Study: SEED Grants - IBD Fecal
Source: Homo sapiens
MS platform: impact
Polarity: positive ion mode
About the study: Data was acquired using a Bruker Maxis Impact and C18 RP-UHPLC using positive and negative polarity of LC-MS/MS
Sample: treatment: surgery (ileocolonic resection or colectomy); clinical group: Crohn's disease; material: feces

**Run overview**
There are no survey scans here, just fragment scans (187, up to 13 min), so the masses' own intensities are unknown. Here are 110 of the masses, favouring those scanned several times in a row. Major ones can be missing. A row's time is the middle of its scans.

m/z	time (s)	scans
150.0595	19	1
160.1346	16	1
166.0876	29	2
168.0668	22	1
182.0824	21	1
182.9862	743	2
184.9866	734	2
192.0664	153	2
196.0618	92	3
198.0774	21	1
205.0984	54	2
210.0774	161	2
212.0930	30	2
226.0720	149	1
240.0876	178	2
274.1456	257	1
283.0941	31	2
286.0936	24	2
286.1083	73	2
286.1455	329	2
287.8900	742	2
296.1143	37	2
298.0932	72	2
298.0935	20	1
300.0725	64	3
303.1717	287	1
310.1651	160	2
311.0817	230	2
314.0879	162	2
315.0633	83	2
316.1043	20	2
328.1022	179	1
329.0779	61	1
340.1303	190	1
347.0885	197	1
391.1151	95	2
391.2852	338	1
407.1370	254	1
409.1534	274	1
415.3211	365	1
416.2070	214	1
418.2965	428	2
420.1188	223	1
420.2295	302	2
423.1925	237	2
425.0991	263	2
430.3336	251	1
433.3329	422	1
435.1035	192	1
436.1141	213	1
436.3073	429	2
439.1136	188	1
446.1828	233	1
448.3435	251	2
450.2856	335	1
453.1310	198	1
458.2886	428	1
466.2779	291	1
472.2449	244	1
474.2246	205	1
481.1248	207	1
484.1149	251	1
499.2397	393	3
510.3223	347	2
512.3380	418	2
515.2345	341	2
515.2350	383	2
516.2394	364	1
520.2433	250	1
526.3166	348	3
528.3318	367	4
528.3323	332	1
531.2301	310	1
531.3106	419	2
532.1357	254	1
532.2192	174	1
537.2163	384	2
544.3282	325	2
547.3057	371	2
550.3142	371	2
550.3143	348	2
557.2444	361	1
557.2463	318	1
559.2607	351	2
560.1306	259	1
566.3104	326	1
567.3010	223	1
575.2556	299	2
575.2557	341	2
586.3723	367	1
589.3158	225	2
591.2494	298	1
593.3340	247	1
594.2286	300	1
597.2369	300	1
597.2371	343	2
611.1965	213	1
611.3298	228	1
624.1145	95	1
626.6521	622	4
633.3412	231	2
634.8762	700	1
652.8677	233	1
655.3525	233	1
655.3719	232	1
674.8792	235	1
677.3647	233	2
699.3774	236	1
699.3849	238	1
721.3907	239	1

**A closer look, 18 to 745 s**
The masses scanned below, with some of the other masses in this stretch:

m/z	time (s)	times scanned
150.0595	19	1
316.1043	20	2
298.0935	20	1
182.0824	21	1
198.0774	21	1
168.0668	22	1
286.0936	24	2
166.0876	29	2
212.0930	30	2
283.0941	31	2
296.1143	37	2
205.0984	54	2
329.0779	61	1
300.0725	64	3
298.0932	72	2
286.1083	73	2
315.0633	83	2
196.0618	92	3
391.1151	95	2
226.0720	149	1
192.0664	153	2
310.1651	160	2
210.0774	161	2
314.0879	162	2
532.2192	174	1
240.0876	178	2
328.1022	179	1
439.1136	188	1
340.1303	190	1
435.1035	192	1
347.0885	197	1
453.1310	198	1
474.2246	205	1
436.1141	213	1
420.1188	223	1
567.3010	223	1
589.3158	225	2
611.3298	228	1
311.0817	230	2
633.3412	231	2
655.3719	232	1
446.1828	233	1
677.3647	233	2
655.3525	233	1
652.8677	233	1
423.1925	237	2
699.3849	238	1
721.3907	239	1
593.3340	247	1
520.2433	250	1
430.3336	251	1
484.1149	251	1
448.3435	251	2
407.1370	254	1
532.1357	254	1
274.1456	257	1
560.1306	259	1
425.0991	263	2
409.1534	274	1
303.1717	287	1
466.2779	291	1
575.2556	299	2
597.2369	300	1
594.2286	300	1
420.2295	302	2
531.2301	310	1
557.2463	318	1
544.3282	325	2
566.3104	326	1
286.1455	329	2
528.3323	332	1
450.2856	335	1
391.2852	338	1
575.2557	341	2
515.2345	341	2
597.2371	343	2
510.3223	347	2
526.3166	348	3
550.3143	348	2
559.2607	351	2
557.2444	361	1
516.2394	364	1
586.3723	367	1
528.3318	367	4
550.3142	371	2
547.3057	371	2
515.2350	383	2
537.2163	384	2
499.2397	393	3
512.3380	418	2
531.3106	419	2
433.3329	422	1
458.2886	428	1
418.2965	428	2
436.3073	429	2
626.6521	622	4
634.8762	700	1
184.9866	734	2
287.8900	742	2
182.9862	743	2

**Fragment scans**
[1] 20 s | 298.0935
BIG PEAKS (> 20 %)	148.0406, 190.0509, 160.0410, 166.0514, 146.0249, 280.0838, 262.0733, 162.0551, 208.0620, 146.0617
Composition C13H16NO7+; not identified further. (p = 1.00).
Annotated peaks:
  146.0617 C9H8NO+ loss of C4H8O6
  148.0406 C8H6NO2+ loss of C5H10O5
  160.0410 C9H6NO2+ loss of C4H10O5
  162.0551 C9H8NO2+ loss of C4H8O5
  166.0514 C8H8NO3+ loss of C5H8O4
  190.0509 C10H8NO3+ loss of C3H8O4
  208.0620 C10H10NO4+ loss of C3H6O3
  262.0733 C13H12NO5+ loss of 2 H2O
  280.0838 C13H14NO6+ loss of H2O

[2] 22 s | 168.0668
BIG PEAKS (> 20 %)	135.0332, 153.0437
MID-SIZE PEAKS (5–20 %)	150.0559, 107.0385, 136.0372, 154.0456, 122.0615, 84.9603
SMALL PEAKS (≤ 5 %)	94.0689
C8H10NO3+; most likely C8H9NO3 as [M+H]+. No structure assigned. (p = 0.99). Likely class: Benzene and substituted derivatives.
Annotated peaks:
  122.0615 C7H8NO+ loss of CH2O2
  150.0559 C8H8NO2+ loss of H2O
Structure candidates for C8H9NO3 [M+H]+, most likely first:
  3-amino-2-methoxybenzoic acid, COc1c(N)cccc1C(=O)O (0.07)
  2-Amino-3-methoxybenzoic acid, COc1cccc(C(=O)O)c1N (0.03)
  other (0.90)

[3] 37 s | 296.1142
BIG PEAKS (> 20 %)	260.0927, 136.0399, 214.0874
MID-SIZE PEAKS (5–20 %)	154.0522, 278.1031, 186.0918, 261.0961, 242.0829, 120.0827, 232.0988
C14H18NO6+; most likely C14H17NO6 as [M+H]+. No structure assigned. (p = 0.96). Likely class: Benzene and substituted derivatives.
Annotated peaks:
  120.0827 C8H10N+ loss of C6H8O6
  136.0399 C7H6NO2+ loss of C7H12O4
  154.0522 C7H8NO3+ loss of C7H10O3
  186.0918 C12H12NO+ loss of C2H6O5
  214.0874 C13H12NO2+
  232.0988 C13H14NO3+ loss of CH2O2 + H2O
  242.0829 C14H12NO3+ loss of 3 H2O
  260.0927 C14H14NO4+ loss of 2 H2O
  278.1031 C14H16NO5+ loss of H2O
Structure candidates for C14H17NO6 [M+H]+, most likely first:
  O=C(O)CCCCCC(=O)Nc1ccc(O)c(C(=O)O)c1 (in silico) (0.21)
  other (0.79)

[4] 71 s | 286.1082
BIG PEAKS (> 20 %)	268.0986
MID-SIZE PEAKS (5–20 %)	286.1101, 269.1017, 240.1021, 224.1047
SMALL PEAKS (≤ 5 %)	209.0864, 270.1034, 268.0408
C16H16NO4+; most likely C16H15NO4 as [M+H]+. No structure assigned. (p = 0.94).
Annotated peaks:
  240.1021 C15H14NO2+ loss of CH2O2
  268.0986 C16H14NO3+ loss of H2O
  286.1101 C16H16NO4+ (precursor)
Structure candidates for C16H15NO4 [M+H]+, most likely first:
  Coumarin 343, O=C(O)c1cc2cc3c4c(c2oc1=O)CCCN4CCC3 (0.38)
  Colletopyrandione, Cc1oc(=O)c(C2=Nc3ccccc3C2(C)O)c(O)c1C (0.03)
  other (0.59)

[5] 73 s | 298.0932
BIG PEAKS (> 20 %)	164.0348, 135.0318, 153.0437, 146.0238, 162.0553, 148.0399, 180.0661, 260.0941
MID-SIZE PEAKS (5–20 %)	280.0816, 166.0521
C13H16NO7+; most likely C13H15NO7 as [M+H]+. No structure assigned. (p = 0.92).
Annotated peaks:
  148.0399 C8H6NO2+ loss of C5H10O5
  162.0553 C9H8NO2+ loss of C4H8O5
  164.0348 C8H6NO3+ loss of C5H10O4
  166.0521 C8H8NO3+ loss of C5H8O4
  180.0661 C9H10NO3+ loss of C4H6O4
  280.0816 C13H14NO6+ loss of H2O

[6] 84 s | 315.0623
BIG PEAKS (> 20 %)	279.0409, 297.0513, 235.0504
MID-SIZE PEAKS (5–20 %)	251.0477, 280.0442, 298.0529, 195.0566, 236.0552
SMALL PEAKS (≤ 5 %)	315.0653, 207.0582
C15H11N2O6+; most likely C15H10N2O6 as [M+H]+. No structure assigned. (p = 0.99).
Annotated peaks:
  195.0566 C12H7N2O+ loss of C3H4O5
  207.0582 C13H7N2O+ loss of C2H4O5
  297.0513 C15H9N2O5+ loss of H2O
  315.0653 C15H11N2O6+ (precursor)

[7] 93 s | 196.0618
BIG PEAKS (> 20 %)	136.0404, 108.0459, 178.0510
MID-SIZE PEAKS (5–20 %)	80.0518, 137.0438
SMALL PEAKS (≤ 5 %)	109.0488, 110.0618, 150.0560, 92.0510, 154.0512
Composition C9H10NO4+; not identified further. (p = 1.00). Likely class: Benzene and substituted derivatives.
Annotated peaks:
  108.0459 C6H6NO+ loss of C3H4O3
  110.0618 C6H8NO+ loss of C3H2O3
  136.0404 C7H6NO2+ loss of C2H4O2
  150.0560 C8H8NO2+ loss of CH2O2
  178.0510 C9H8NO3+ loss of H2O

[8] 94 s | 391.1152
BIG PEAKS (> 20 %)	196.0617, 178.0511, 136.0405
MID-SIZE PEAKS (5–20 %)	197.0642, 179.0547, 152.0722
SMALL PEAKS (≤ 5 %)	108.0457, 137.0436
Composition C18H19N2O8+; not identified further. (p = 1.00). Likely class: Benzene and substituted derivatives.
Annotated peaks:
  136.0405 C7H6NO2+
  152.0722 C8H10NO2+
  178.0511 C9H8NO3+
  196.0617 C9H10NO4+ loss of C9H9NO4

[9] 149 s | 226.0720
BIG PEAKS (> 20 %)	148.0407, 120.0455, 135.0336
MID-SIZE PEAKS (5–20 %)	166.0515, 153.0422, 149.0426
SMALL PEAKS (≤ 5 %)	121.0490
C10H12NO5+; most likely C10H11NO5 as [M+H]+. No structure assigned. (p = 1.00). Likely class: Carboxylic acids and derivatives.
Annotated peaks:
  120.0455 C7H6NO+ loss of C3H6O4
  148.0407 C8H6NO2+ loss of C2H6O3
  166.0515 C8H8NO3+ loss of C2H4O2
Structure candidates for C10H11NO5 [M+H]+, most likely first:
  O=C(O)CCNc1cc(C(=O)O)ccc1O (in silico) (0.17)
  other (0.83)

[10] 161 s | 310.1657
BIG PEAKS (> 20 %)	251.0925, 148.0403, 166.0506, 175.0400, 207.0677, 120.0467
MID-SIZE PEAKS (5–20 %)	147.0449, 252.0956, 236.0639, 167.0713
Composition C16H24NO5+; not identified further. (p = 0.94).
Annotated peaks:
  147.0449 C9H7O2+ loss of C7H17NO3
  148.0403 C8H6NO2+ loss of C8H18O3
  166.0506 C8H8NO3+ loss of C8H16O2
  167.0713 C9H11O3+ loss of C7H13NO2
  207.0677 C11H11O4+ loss of C5H13NO
  251.0925 C13H15O5+ loss of C3H9N

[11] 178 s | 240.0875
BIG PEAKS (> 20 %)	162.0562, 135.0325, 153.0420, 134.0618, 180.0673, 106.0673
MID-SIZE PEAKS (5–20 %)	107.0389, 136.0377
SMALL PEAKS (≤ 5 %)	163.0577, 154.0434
C11H14NO5+; most likely C11H13NO5 as [M+H]+. No structure assigned. (p = 1.00). Likely class: Carboxylic acids and derivatives.
Annotated peaks:
  106.0673 C7H8N+ loss of C4H6O5
  134.0618 C8H8NO+ loss of C3H6O4
  162.0562 C9H8NO2+ loss of C2H6O3
  180.0673 C9H10NO3+ loss of C2H4O2

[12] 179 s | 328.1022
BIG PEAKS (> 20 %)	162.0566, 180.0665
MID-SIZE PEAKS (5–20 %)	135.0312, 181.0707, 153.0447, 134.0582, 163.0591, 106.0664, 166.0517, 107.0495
C14H18NO8+; most likely C14H17NO8 as [M+H]+. No structure assigned. (p = 0.96).
Annotated peaks:
  106.0664 C7H8N+
  107.0495 C7H7O+
  162.0566 C9H8NO2+ loss of C5H10O6
  166.0517 C8H8NO3+ loss of C6H10O5
  180.0665 C9H10NO3+ loss of C5H8O5

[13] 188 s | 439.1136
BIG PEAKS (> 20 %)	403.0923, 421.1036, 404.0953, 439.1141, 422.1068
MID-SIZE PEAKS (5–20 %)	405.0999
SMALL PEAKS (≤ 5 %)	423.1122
Precursor ion composition C16H14F3N8O4+; no structure assigned.
Annotated peaks:
  403.0923 C16H10F3N8O2+ loss of 2 H2O
  421.1036 C16H12F3N8O3+ loss of H2O
  439.1141 C16H14F3N8O4+ (precursor)

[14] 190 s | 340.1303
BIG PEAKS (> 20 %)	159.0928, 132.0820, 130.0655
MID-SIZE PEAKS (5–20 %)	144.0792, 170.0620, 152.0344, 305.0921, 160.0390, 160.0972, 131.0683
C18H18N3O4+; most likely C18H17N3O4 as [M+H]+. No structure assigned. (p = 1.00). Likely class: Carboxylic acids and derivatives.
Annotated peaks:
  130.0655 C9H8N+
  132.0820 C9H10N+
  152.0344 C7H6NO3+ loss of C11H12N2O
  159.0928 C10H11N2+ loss of C8H7NO4
  160.0390 C9H6NO2+ loss of C9H12N2O2
  170.0620 C11H8NO+ loss of C7H10N2O3
  305.0921 C18H13N2O3+ loss of H2O + NH3
Structure candidates for C18H17N3O4 [M+H]+, most likely first:
  NC(Cc1c[nH]c2ccccc12)C(=O)Nc1ccc(O)c(C(=O)O)c1 (in silico) (0.22)
  other (0.78)

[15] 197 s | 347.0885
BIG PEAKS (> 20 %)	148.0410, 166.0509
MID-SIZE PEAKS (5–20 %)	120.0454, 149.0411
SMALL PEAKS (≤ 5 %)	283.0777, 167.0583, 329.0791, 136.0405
C16H15N2O7+; most likely C16H14N2O7 as [M+H]+. No structure assigned. (p = 0.98).
Annotated peaks:
  120.0454 C7H6NO+
  136.0405 C7H6NO2+
  148.0410 C8H6NO2+ loss of C8H9NO5
  166.0509 C8H8NO3+ loss of C8H7NO4
  329.0791 C16H13N2O6+ loss of H2O

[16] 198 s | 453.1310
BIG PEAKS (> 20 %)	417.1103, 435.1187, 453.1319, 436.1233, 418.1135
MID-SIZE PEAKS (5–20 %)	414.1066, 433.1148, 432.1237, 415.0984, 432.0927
Neutral losses: 2 H2O to 417.1103. Candidate ion formulas, none certain: C21H22N2NaO8+ 0.13.

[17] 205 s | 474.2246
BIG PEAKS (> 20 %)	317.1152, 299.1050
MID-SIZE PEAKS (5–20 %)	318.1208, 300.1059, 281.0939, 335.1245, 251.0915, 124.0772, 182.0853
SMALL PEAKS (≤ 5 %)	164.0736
Composition C24H32N3O7+; not identified further. (p = 0.96).
Annotated peaks:
  124.0772 C7H10NO+
  281.0939 C16H13N2O3+ loss of C8H19NO4
  299.1050 C16H15N2O4+ loss of C8H17NO3
  317.1152 C16H17N2O5+ loss of C8H15NO2
  335.1245 C16H19N2O6+ loss of C8H13NO

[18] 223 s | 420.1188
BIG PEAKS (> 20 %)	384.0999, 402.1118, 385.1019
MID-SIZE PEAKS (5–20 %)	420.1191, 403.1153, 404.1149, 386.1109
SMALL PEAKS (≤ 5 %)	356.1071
Neutral losses: H2O to 402.1118, 2 H2O to 384.0999. Candidate ion formulas, none certain: C22H21ClF2NO3+ 0.28; C19H22ClF3NO4+ 0.24.

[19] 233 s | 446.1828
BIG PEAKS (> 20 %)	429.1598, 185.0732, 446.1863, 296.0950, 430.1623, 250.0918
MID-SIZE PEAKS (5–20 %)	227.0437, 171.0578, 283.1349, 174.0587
C24H24N5O4+; most likely C24H23N5O4 as [M+H]+. No structure assigned. (p = 0.81).
Annotated peaks:
  171.0578 C10H7N2O+
  185.0732 C11H9N2O+
  283.1349 C18H19O3+ loss of C6H5N5O
  429.1598 C24H21N4O4+ loss of NH3
  446.1863 C24H24N5O4+ (precursor)
Structure candidates for C24H23N5O4 [M+H]+, most likely first:
  O-Demethyl apixaban, NC(=O)c1nn(-c2ccc(O)cc2)c2c1CCN(c1ccc(N3CCCCC3=O)cc1)C2=O (0.46)
  COc1ccc(-n2nc(C(N)=O)c3c2C(=O)N(c2ccc(N4CCCC4=O)cc2)CC3)cc1 (0.04)
  NC(=O)c1nn(-c2ccccc2O)c2c1CCN(c1ccc(N3CCCCC3=O)cc1)C2=O (in silico) (0.03)
  other (0.47)

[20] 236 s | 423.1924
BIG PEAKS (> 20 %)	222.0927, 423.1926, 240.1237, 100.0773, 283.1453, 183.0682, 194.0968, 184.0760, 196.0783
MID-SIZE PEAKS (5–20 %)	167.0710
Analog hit: Carvedilol | COc1ccccc1OCCNCC(O)COc1cccc2[nH]c3ccccc3c12 | [M+H]+ | delta +15.9949 | +O. 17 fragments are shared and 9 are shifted. Formula C24H26N2O5, [M+H]+. Treat the relationship as a lead only.
Annotated peaks:
  100.0773 C5H10NO+
  167.0710 C9H11O3+
  184.0760 C12H10NO+
  194.0968 C14H12N+
  196.0783 C13H10NO+
  222.0927 C15H12NO+
  240.1237 C12H18NO4+ loss of C12H9NO
  283.1453 C17H19N2O2+ loss of C7H8O3
  423.1926 C24H27N2O5+ (precursor)

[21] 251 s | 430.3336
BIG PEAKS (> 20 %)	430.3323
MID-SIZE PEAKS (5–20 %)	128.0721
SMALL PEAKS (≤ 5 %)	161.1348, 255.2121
Composition C27H44NO3+; not identified further. (p = 0.95).
Annotated peaks:
  128.0721 C6H10NO2+
  161.1348 C12H17+
  255.2121 C19H27+ loss of C8H17NO3
  430.3323 C27H44NO3+ (precursor)

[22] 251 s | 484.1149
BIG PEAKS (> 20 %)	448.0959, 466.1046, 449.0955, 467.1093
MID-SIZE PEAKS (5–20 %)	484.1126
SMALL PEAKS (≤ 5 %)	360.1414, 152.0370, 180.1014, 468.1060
Neutral losses: H2O to 466.1046, 2 H2O to 448.0959. Candidate ion formulas, none certain: C23H22ClF3NO5+ 0.09.

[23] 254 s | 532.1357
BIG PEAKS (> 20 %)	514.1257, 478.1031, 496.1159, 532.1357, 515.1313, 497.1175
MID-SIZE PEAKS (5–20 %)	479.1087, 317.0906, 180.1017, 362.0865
Neutral losses: H2O to 514.1257, 2 H2O to 496.1159, 3 H2O to 478.1031. Candidate ion formulas, none certain: C21H26NO15+ 0.44.

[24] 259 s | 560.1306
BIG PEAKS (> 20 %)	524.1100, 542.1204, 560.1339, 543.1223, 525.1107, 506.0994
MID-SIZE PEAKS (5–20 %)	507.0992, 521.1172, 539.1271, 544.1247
Neutral losses: H2O to 542.1204, 2 H2O to 524.1100, 3 H2O to 506.0994. Candidate ion formulas, none certain: C33H23NO6P+ 0.79; C22H26NO16+ 0.17. Assuming C33H23NO6P+: assigned product ions: 542.1204 C33H21NO5P+, 524.1100 C33H19NO4P+, 521.1172 C31H22O6P+, 507.0992 C30H20O6P+, 506.0994 C33H17NO3P+.

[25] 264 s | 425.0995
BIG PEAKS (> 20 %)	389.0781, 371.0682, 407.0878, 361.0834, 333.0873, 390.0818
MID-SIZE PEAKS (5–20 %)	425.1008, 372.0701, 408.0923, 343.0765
C21H17N2O8+; most likely C21H16N2O8 as [M+H]+. No structure assigned. (p = 0.91). Likely class: Benzene and substituted derivatives.
Annotated peaks:
  333.0873 C19H13N2O4+ loss of C2H4O4
  343.0765 C20H11N2O4+
  361.0834 C20H13N2O5+ loss of CH2O2 + H2O
  371.0682 C21H11N2O5+ loss of 3 H2O
  389.0781 C21H13N2O6+ loss of 2 H2O
  407.0878 C21H15N2O7+ loss of H2O
  425.1008 C21H17N2O8+ (precursor)

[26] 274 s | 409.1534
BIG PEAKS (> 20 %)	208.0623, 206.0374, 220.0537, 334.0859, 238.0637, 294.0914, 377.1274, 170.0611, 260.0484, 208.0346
[M+H]+ of C20H25ClN2O5: amlodipine, CCOC(=O)C1=C(COCCN)NC(C)=C(C(=O)OC)C1c1ccccc1Cl. (p = 0.96).
Annotated peaks:
  170.0611 C11H8NO+
  206.0374 C11H9ClNO+
  208.0623 C10H10NO4+
  220.0537 C12H11ClNO+ loss of C8H15NO4
  238.0637 C12H13ClNO2+ loss of C8H13NO3
  260.0484 C14H11ClNO2+ loss of C6H15NO3
  294.0914 C15H17ClNO3+ loss of C5H9NO2
  334.0859 C17H17ClNO4+ from *C1=C(C(=O)OCC)C(c2ccccc2Cl)C(C(=O)OC)=C(C)N1
  377.1274 C19H22ClN2O4+ loss of CH4O
Structure candidates for C20H25ClN2O5 [M+H]+, most likely first:
  amlodipine, CCOC(=O)C1=C(COCCN)NC(C)=C(C(=O)OC)C1c1ccccc1Cl (0.96)
  other (0.04)

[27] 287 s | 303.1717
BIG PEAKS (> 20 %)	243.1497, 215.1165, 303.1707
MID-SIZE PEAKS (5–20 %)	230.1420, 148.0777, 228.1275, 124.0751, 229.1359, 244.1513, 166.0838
C17H23N2O3+; most likely C17H22N2O3 as [M+H]+. No structure assigned. (p = 0.92).
Annotated peaks:
  124.0751 C7H10NO+ loss of C10H13NO2
  148.0777 C9H10NO+ loss of C8H13NO2
  229.1359 C14H17N2O+ loss of C3H6O2
  243.1497 C15H19N2O+ loss of C2H4O2
  303.1707 C17H23N2O3+ (precursor)
Structure candidates for C17H22N2O3 [M+H]+, most likely first:
  CCC1=C(C)C(=O)NC1=Cc1[nH]c(C)c(CCC(=O)O)c1C (0.08)
  CCC1=C(CC)C(=Cc2[nH]cc(CCC(=O)O)c2C)NC1=O (0.04)
  other (0.88)

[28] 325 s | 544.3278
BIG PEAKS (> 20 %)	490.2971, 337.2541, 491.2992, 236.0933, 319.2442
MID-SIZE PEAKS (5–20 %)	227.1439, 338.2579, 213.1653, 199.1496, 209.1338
C31H46NO7+; most likely C31H45NO7 as [M+H]+. No structure assigned. (p = 0.99). Likely class: Steroids and steroid derivatives.
Annotated peaks:
  199.1496 C15H19+
  209.1338 C16H17+
  213.1653 C16H21+
  227.1439 C16H19O+
  236.0933 C12H14NO4+
  319.2442 C24H31+
  337.2541 C24H33O+
  490.2971 C31H40NO4+ loss of 3 H2O
Structure candidates for C31H45NO7 [M+H]+, most likely first:
  CC(CCC(=O)Nc1ccc(O)c(C(=O)O)c1)C1CCC2C3C(O)CC4CC(O)CCC4(C)C3CC(O)C12C (in silico) (0.19)
  other (0.81)

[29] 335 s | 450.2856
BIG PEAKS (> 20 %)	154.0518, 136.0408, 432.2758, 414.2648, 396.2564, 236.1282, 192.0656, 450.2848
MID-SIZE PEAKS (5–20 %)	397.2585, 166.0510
Composition C25H40NO6+; not identified further. (p = 0.99).
Annotated peaks:
  136.0408 C7H6NO2+
  154.0518 C7H8NO3+
  166.0510 C8H8NO3+
  192.0656 C10H10NO3+
  236.1282 C13H18NO3+
  396.2564 C25H34NO3+ loss of 3 H2O
  414.2648 C25H36NO4+ loss of 2 H2O
  432.2758 C25H38NO5+ loss of H2O
  450.2848 C25H40NO6+ (precursor)

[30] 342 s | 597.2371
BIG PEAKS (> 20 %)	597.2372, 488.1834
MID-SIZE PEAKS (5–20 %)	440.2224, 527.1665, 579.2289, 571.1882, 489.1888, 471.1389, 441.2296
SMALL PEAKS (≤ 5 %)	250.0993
[M+Na]+ of C33H35FN2O6; probably ortho-Hydroxyatorvastatin, CC(C)c1c(C(=O)Nc2ccccc2O)c(-c2ccccc2)c(-c2ccc(F)cc2)n1CCC(O)CC(O)CC(=O)O or a near isomer. (p = 0.80).
Annotated peaks:
  527.1665 C28H25FN2NaO6+ loss of C5H10
  579.2289 C33H33FN2NaO5+ loss of H2O
  597.2372 C33H35FN2NaO6+ (precursor)
Structure candidates for C33H35FN2O6 [M+Na]+, most likely first:
  ortho-Hydroxyatorvastatin, CC(C)c1c(C(=O)Nc2ccccc2O)c(-c2ccccc2)c(-c2ccc(F)cc2)n1CCC(O)CC(O)CC(=O)O (0.44)
  para-Hydroxyatorvastatin, CC(C)c1c(C(=O)Nc2ccc(O)cc2)c(-c2ccccc2)c(-c2ccc(F)cc2)n1CCC(O)CC(O)CC(=O)O (0.21)
  CC(C)c1c(C(=O)Nc2cccc(O)c2)c(-c2ccccc2)c(-c2ccc(F)cc2)n1CCC(O)CC(O)CC(=O)O (0.04)
  other (0.31)

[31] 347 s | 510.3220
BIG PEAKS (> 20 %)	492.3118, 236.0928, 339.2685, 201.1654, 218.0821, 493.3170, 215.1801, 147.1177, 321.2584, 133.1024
Best ion formula, uncertain: C31H44NO5+. (p = 0.70).
Annotated peaks:
  133.1024 C10H13+
  147.1177 C11H15+
  201.1654 C15H21+
  215.1801 C16H23+
  218.0821 C12H12NO3+
  236.0928 C12H14NO4+
  321.2584 C24H33+ loss of C7H11NO5
  339.2685 C24H35O+ loss of C7H9NO4
  492.3118 C31H42NO4+ loss of H2O
Structure candidates for C31H45NO6 [M+H-H2O]+, most likely first:
  CC(CCC(=O)Nc1ccc(O)c(C(=O)O)c1)C1CCC2C3CCC4CC(O)CCC4(C)C3CC(O)C12C (in silico) (0.20)
  other (0.80)

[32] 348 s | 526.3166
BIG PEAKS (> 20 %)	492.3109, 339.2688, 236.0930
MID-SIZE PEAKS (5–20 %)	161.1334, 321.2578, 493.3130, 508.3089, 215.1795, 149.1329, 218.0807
Best ion formula, uncertain: C31H44NO6+. Another ion of the same compound would help confirm this. (p = 0.59).
Annotated peaks:
  149.1329 C11H17+
  161.1334 C12H17+
  215.1795 C16H23+
  218.0807 C12H12NO3+
  236.0930 C12H14NO4+
  321.2578 C24H33+
  339.2688 C24H35O+ loss of C7H9NO5
  508.3089 C31H42NO5+ loss of H2O

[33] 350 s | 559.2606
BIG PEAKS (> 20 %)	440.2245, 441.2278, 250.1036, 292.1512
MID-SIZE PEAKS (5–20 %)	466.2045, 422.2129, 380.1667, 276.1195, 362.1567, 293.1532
C33H36FN2O5+; most likely C33H35FN2O5 as [M+H]+. No structure assigned. (p = 0.99). Likely class: Pyrroles.
Annotated peaks:
  250.1036 C17H13FN+
  276.1195 C19H15FN+
  292.1512 C20H19FN+

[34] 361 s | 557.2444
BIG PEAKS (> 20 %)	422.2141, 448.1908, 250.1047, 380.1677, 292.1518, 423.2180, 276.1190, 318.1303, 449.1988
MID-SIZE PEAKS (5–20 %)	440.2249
Tentatively O-Hydroxyatorvastatin lactone, CC(C)c1c(C(=O)Nc2ccccc2O)c(-c2ccccc2)c(-c2ccc(F)cc2)n1CCC1CC(O)CC(=O)O1 or a related isomer (C33H33FN2O5, [M+H]+). (p = 0.50). Likely class: Pyrroles.
Annotated peaks:
  250.1047 C17H13FN+
  276.1190 C19H15FN+
  292.1518 C20H19FN+
Structure candidates for C33H33FN2O5 [M+H]+, most likely first:
  O-Hydroxyatorvastatin lactone, CC(C)c1c(C(=O)Nc2ccccc2O)c(-c2ccccc2)c(-c2ccc(F)cc2)n1CCC1CC(O)CC(=O)O1 (0.14)
  P-Hydroxyatorvastatin lactone, CC(C)c1c(C(=O)Nc2ccc(O)cc2)c(-c2ccccc2)c(-c2ccc(F)cc2)n1CCC1CC(O)CC(=O)O1 (0.09)
  other (0.77)

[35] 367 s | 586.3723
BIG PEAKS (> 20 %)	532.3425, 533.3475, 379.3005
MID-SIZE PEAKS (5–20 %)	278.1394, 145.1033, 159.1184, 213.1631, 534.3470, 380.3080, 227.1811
Neutral losses: 3 H2O to 532.3425. Small ions: 159.1184 C12H15+. Candidate ion formulas, none certain: C34H52NO7+ 0.10.

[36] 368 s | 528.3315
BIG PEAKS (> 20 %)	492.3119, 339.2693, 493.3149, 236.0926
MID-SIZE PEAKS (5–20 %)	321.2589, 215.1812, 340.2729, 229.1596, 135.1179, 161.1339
C31H46NO6+; most likely C31H45NO6 as [M+H]+. No structure assigned. (p = 0.90). Likely class: Steroids and steroid derivatives. This scan alone may not settle the call.
Annotated peaks:
  135.1179 C10H15+
  161.1339 C12H17+
  215.1812 C16H23+
  229.1596 C16H21O+
  236.0926 C12H14NO4+
  321.2589 C24H33+
  339.2693 C24H35O+ loss of C7H11NO5
  492.3119 C31H42NO4+ loss of 2 H2O
Structure candidates for C31H45NO6 [M+H]+, most likely first:
  CC(CCC(=O)Nc1ccc(O)c(C(=O)O)c1)C1CCC2C3C(O)CC4CC(O)CCC4(C)C3CCC12C (0.36)
  other (0.64)

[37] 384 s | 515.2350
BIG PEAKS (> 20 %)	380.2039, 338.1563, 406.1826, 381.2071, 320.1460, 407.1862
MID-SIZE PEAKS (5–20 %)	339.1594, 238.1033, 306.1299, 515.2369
C31H32FN2O4+; most likely C31H31FN2O4 as [M+H]+. No structure assigned. (p = 0.85).
Annotated peaks:
  238.1033 C16H13FN+
  515.2369 C31H32FN2O4+ (precursor)
Structure candidates for C31H31FN2O4 [M+H]+, most likely first:
  CC(C)c1c(C(=O)Nc2ccc(O)cc2)c(-c2ccccc2)c(-c2ccc(F)cc2)n1CCCCC(=O)O (in silico) (0.16)
  other (0.84)

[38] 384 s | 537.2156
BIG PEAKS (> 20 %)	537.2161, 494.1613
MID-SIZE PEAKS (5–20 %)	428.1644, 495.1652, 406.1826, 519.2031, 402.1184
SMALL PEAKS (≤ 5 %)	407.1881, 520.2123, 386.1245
Elutes with scan 37, and together they fit one molecule, C31H31FN2O4, as [M+H]+ there and [M+Na]+ here. So this ion is probably C31H31FN2NaO4+.
Annotated peaks:
  386.1245 C24H17FNO3+ loss of C7H14NNaO
  402.1184 C24H17FNO4+ loss of C7H14NNa
  537.2161 C31H31FN2NaO4+ (precursor)

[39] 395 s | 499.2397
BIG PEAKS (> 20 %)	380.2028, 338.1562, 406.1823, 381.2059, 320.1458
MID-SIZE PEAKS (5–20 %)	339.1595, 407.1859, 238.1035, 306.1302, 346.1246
[M+H]+ of C31H31FN2O3, probably CC(C)c1c(C(=O)Nc2ccccc2)c(-c2ccccc2)c(-c2ccc(F)cc2)n1CCCCC(=O)O. (p = 0.74). Likely class: Pyrroles.
Annotated peaks:
  238.1035 C16H13FN+
  346.1246 C22H17FNO2+ loss of C9H15NO
Structure candidates for C31H31FN2O3 [M+H]+, most likely first:
  CC(C)c1c(C(=O)Nc2ccccc2)c(-c2ccccc2)c(-c2ccc(F)cc2)n1CCCCC(=O)O (0.74)
  other (0.26)

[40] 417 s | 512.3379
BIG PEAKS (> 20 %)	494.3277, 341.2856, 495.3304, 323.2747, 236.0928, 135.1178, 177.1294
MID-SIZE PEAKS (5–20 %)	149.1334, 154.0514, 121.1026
C31H46NO5+; most likely C31H45NO5 as [M+H]+. No structure assigned. (p = 0.98). Likely class: Steroids and steroid derivatives.
Annotated peaks:
  121.1026 C9H13+
  135.1178 C10H15+
  149.1334 C11H17+
  154.0514 C7H8NO3+
  177.1294 C12H17O+
  236.0928 C12H14NO4+
  323.2747 C24H35+ loss of C7H11NO5
  341.2856 C24H37O+ loss of C7H9NO4
  494.3277 C31H44NO4+ loss of H2O
Structure candidates for C31H45NO5 [M+H]+, most likely first:
  CC(CCC(=O)Nc1ccc(O)c(C(=O)O)c1)C1CCC2C3CCC4CC(O)CCC4(C)C3CCC12C (in silico) (0.20)
  CC(CCC(=O)Nc1ccc(O)c(C(=O)O)c1)C1CCC2C3C(O)CC4CCCCC4(C)C3CCC12C (0.05)
  other (0.75)

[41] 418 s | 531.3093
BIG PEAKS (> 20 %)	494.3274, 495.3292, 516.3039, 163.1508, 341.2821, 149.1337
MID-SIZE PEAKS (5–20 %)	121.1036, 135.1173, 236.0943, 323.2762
Best ion formula, uncertain: C26H47N2O7S+. This scan alone may not settle the call. Much of the strong signal is not assigned to this ion.

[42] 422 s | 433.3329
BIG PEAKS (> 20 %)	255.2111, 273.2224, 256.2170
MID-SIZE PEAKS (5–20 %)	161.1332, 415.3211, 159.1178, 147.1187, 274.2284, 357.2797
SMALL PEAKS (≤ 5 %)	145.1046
Composition C27H45O4+; not identified further. (p = 1.00).
Annotated peaks:
  147.1187 C11H15+
  159.1178 C12H15+
  161.1332 C12H17+
  255.2111 C19H27+ loss of C8H18O4
  273.2224 C19H29O+ loss of C8H16O3
  357.2797 C24H37O2+ loss of C3H8O2
  415.3211 C27H43O3+ loss of H2O

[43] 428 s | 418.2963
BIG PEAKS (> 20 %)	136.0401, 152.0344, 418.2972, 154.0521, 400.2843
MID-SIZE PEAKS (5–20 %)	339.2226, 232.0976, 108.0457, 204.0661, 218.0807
Composition C25H40NO4+; not identified further. Another ion of the same compound would help confirm this. (p = 0.96).
Annotated peaks:
  108.0457 C6H6NO+
  136.0401 C7H6NO2+
  152.0344 C7H6NO3+
  154.0521 C7H8NO3+
  204.0661 C11H10NO3+
  218.0807 C12H12NO3+
  232.0976 C13H14NO3+ loss of C12H26O
  400.2843 C25H38NO3+ loss of H2O
  418.2972 C25H40NO4+ (precursor)

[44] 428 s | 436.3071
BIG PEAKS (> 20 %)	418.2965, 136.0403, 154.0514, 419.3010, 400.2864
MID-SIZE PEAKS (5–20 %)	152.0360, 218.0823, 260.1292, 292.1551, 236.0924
C25H42NO5+; most likely C25H41NO5 as [M+H]+. No structure assigned. (p = 1.00). Likely class: Benzene and substituted derivatives.
Annotated peaks:
  136.0403 C7H6NO2+
  152.0360 C7H6NO3+
  154.0514 C7H8NO3+
  218.0823 C12H12NO3+
  236.0924 C12H14NO4+
  292.1551 C16H22NO4+ loss of C9H20O
  400.2864 C25H38NO3+ loss of 2 H2O
  418.2965 C25H40NO4+ loss of H2O
Structure candidates for C25H41NO5 [M+H]+, most likely first:
  CCCCCCC(O)CCCCCCCCCCC(=O)Nc1ccc(O)c(C(=O)O)c1 (in silico) (0.21)
  other (0.79)

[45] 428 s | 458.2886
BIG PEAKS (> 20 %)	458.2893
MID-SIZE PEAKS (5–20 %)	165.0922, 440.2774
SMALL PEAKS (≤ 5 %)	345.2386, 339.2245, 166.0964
Appears at about the same time as scan 44, and the two masses fit one molecule, C25H41NO5, as [M+H]+ there and [M+Na]+ here. That would make the ion C25H41NNaO5+.
Annotated peaks:
  165.0922 C10H13O2+
  440.2774 C25H39NNaO4+ loss of H2O
  458.2893 C25H41NNaO5+ (precursor)

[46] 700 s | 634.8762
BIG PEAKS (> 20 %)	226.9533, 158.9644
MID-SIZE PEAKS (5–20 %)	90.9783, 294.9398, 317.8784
Likely salt cluster ion. (p = 0.80)

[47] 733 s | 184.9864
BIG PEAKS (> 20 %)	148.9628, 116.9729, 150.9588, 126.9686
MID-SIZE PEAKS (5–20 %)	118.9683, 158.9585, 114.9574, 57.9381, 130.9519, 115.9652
Likely inorganic or metal-containing ion. (p = 0.80)

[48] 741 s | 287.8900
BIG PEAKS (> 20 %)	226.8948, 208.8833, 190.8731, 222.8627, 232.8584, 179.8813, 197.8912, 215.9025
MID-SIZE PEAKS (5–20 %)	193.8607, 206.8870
Likely inorganic or metal-containing ion. (p = 0.80)

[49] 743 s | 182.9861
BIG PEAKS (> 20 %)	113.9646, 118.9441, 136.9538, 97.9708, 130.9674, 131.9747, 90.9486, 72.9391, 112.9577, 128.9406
Likely inorganic or metal-containing ion. (p = 0.80)

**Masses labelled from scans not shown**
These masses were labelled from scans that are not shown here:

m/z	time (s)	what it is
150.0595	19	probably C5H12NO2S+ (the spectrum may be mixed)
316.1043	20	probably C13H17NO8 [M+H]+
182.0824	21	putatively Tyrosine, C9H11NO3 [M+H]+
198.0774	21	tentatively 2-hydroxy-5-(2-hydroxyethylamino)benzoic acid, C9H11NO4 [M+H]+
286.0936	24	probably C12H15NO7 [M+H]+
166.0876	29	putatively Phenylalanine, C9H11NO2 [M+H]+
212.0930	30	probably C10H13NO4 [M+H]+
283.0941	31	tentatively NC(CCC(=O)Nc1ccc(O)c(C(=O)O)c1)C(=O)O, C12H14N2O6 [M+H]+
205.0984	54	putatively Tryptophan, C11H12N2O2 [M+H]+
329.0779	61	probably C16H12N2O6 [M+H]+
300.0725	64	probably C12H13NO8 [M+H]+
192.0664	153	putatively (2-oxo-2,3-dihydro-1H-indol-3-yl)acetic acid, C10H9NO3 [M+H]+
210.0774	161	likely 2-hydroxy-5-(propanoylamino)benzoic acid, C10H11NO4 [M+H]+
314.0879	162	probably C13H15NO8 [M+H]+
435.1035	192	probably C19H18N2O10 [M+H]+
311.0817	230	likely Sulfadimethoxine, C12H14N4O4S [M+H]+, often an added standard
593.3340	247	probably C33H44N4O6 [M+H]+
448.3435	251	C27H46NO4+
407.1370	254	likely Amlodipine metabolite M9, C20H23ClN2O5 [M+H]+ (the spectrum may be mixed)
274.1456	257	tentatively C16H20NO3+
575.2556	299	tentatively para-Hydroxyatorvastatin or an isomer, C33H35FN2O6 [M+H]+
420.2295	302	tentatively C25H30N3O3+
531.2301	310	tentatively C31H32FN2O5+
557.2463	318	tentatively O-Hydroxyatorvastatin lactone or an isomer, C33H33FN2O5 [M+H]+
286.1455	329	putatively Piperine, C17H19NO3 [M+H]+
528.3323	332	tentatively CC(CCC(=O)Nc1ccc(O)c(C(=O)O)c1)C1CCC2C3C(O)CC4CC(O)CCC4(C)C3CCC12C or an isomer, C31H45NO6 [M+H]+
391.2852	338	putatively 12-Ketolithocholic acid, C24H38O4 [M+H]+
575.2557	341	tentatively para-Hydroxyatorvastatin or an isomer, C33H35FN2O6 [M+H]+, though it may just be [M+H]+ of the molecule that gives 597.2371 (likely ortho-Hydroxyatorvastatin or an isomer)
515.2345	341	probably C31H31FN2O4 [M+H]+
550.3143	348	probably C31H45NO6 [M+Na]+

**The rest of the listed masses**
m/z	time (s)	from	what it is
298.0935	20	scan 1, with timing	probably [M+H-H2O]+ of the molecule that gives 316.1043 (C13H17NO8)
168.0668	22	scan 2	probably C8H9NO3 [M+H]+
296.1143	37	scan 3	probably C14H17NO6 [M+H]+
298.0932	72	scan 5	probably C13H15NO7 [M+H]+
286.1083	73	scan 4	probably C16H15NO4 [M+H]+
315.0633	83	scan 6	probably C15H10N2O6 [M+H]+
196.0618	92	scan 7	C9H10NO4+
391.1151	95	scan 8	C18H19N2O8+
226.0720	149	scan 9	probably C10H11NO5 [M+H]+
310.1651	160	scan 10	C16H24NO5+
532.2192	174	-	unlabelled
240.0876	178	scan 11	probably C11H13NO5 [M+H]+
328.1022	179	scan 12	probably C14H17NO8 [M+H]+
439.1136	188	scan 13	C16H14F3N8O4+
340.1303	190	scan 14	probably C18H17N3O4 [M+H]+
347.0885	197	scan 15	probably C16H14N2O7 [M+H]+
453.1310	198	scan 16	unlabelled
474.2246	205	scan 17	C24H32N3O7+
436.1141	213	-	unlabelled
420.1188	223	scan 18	unlabelled
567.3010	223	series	probably an ethoxylated polymer, in a series with steps of C2H4O
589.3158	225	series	probably an ethoxylated polymer, in a series with steps of C2H4O
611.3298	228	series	probably an ethoxylated polymer, in a series with steps of C2H4O
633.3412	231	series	probably an ethoxylated polymer, in a series with steps of C2H4O
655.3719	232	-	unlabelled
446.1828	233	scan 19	probably C24H23N5O4 [M+H]+
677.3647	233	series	probably an ethoxylated polymer, in a series with steps of C2H4O
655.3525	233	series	probably an ethoxylated polymer, in a series with steps of C2H4O
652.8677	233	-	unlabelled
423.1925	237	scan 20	probably C24H26N2O5 [M+H]+
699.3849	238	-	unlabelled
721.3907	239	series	probably an ethoxylated polymer, in a series with steps of C2H4O
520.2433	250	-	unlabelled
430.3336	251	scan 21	C27H44NO3+
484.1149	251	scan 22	unlabelled
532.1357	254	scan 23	unlabelled
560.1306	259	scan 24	unlabelled
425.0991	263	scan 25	probably C21H16N2O8 [M+H]+
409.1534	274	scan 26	amlodipine, C20H25ClN2O5 [M+H]+
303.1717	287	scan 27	probably C17H22N2O3 [M+H]+
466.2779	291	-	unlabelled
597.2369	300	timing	probably [M+Na]+ of the molecule that gives 575.2556 (tentatively para-Hydroxyatorvastatin or an isomer)
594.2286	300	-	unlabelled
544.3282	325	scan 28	probably C31H45NO7 [M+H]+
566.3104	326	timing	probably [M+Na]+ of the molecule that gives 544.3282 (C31H45NO7)
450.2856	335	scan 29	C25H40NO6+
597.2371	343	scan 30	likely ortho-Hydroxyatorvastatin or an isomer, C33H35FN2O6 [M+Na]+
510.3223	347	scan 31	tentatively C31H44NO5+
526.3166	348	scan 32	tentatively C31H44NO6+
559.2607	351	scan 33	probably C33H35FN2O5 [M+H]+
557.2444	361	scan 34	tentatively O-Hydroxyatorvastatin lactone or an isomer, C33H33FN2O5 [M+H]+
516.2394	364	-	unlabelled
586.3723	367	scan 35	unlabelled
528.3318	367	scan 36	probably C31H45NO6 [M+H]+
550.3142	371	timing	probably [M+Na]+ of the molecule that gives 528.3318 (C31H45NO6)
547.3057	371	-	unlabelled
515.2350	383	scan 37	probably C31H31FN2O4 [M+H]+
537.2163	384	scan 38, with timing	probably [M+Na]+ of the molecule that gives 515.2350 (C31H31FN2O4)
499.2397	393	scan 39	likely CC(C)c1c(C(=O)Nc2ccccc2)c(-c2ccccc2)c(-c2ccc(F)cc2)n1CCCCC(=O)O, C31H31FN2O3 [M+H]+
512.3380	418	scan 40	probably C31H45NO5 [M+H]+
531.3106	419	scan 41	tentatively C26H47N2O7S+ (the spectrum may be mixed)
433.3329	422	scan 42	C27H45O4+
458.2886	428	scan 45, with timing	probably [M+Na]+ of the molecule that gives 436.3073 (C25H41NO5)
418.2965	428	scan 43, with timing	probably [M+H-H2O]+ of the molecule that gives 436.3073 (C25H41NO5)
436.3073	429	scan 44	probably C25H41NO5 [M+H]+
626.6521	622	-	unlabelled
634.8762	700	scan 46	probably a salt cluster ion
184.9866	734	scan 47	probably an inorganic or metal-containing ion
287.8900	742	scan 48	probably an inorganic or metal-containing ion
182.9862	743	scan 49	probably an inorganic or metal-containing ion

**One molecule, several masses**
- At 20 s, 2 masses probably come from one molecule, C13H17NO8: 316.1043 [M+H]+ and 298.0935 [M+H-H2O]+.
- At 299 s, 2 masses probably come from one molecule, tentatively para-Hydroxyatorvastatin or an isomer (C33H35FN2O6): 575.2556 [M+H]+ and 597.2369 [M+Na]+.
- At 325 s, 2 masses probably come from one molecule, C31H45NO7: 544.3282 [M+H]+ and 566.3104 [M+Na]+.
- At 367 s, 2 masses probably come from one molecule, C31H45NO6: 528.3318 [M+H]+ and 550.3142 [M+Na]+.
- At 383 s, 2 masses probably come from one molecule, C31H31FN2O4: 515.2350 [M+H]+ and 537.2163 [M+Na]+.
- At 429 s, 3 masses probably come from one molecule, C25H41NO5: 436.3073 [M+H]+, 458.2886 [M+Na]+ and 418.2965 [M+H-H2O]+.